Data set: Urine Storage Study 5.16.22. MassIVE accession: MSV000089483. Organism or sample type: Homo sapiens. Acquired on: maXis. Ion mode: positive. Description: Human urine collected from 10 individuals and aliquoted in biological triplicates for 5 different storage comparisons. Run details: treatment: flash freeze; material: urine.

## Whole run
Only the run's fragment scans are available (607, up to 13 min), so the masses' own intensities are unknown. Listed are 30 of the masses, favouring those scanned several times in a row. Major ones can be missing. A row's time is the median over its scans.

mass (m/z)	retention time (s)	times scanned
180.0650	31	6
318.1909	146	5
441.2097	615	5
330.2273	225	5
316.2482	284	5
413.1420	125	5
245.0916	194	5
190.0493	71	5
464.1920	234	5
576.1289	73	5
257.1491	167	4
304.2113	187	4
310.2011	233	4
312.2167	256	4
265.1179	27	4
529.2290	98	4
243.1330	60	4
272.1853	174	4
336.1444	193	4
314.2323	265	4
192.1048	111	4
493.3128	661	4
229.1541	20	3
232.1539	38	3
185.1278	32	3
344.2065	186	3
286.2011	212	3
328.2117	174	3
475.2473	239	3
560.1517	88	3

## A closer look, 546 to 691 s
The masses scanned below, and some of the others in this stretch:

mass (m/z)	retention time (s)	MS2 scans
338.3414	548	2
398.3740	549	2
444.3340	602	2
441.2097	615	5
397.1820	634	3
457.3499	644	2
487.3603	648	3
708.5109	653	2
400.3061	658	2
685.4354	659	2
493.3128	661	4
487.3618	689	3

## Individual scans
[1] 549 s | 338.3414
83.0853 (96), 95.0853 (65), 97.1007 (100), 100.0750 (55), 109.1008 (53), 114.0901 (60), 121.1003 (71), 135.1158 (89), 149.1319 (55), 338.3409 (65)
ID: The ion is C22H44NO+. Estimated probability 1.00. Likely class: Fatty Acyls.
Peak formulas, by exact mass:
  83.0853 C6H11+
  95.0853 C7H11+
  97.1007 C7H13+
  100.0750 C5H10NO+
  109.1008 C8H13+
  114.0901 C6H12NO+
  121.1003 C9H13+
  135.1158 C10H15+
  149.1319 C11H17+
  338.3409 precursor

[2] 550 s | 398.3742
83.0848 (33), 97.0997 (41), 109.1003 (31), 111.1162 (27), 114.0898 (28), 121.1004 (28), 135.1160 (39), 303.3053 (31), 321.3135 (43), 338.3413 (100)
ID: Small ions: 135.1160 C10H15+, 121.1004 C9H13+, 111.1162 C8H15+, 109.1003 C8H13+, 97.0997 C7H13+, 83.0848 C6H11+. Formula candidates: C23H48N3O2+, score 0.16.

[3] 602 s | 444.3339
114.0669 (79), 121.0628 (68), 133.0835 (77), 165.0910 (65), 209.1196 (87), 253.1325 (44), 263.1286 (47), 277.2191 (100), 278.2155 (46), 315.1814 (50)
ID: The ion is C24H46NO6+. A better scan would help confirm this.

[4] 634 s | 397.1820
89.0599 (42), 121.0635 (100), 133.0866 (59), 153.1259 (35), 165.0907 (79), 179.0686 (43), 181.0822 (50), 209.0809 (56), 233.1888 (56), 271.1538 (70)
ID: Ion formula probably C18H30NaO8+. A better scan would help confirm this. Estimated probability 0.65.
Peak formulas, by exact mass:
  89.0599 C4H9O2+
  121.0635 C8H9O+
  153.1259 C10H17O+
  165.0907 C10H13O2+
  179.0686 C10H11O3+
  181.0822 C8H14NaO3+
  209.0809 C11H13O4+
  233.1888 C16H25O+ (loss of C2H5NaO7)
  271.1538 C14H23O5+ (loss of C4H7NaO3)

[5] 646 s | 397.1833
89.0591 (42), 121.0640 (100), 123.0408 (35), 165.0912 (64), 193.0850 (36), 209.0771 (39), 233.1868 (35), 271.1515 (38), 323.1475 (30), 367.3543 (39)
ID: Ion formula probably C18H30NaO8+. A better scan would help confirm this. Estimated probability 0.68.
Peak formulas, by exact mass:
  89.0591 C4H9O2+
  121.0640 C8H9O+
  123.0408 C5H8NaO2+
  193.0850 C11H13O3+
  209.0771 C9H14NaO4+ (loss of C9H16O4)
  233.1868 C14H26NaO+ (loss of C4H4O7)
  323.1475 C17H23O6+

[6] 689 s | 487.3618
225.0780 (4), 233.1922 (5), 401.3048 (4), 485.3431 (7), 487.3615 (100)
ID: Ion formula probably C27H51O7+.

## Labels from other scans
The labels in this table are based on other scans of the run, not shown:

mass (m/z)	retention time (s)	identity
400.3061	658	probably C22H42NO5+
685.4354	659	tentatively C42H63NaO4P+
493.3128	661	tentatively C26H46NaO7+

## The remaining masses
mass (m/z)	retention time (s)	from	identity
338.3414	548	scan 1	C22H44NO+
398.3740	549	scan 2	unknown
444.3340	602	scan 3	probably C24H46NO6+
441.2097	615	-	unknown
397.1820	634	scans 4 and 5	tentatively C18H30NaO8+
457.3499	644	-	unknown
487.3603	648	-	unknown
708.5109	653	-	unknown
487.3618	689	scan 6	tentatively C27H51O7+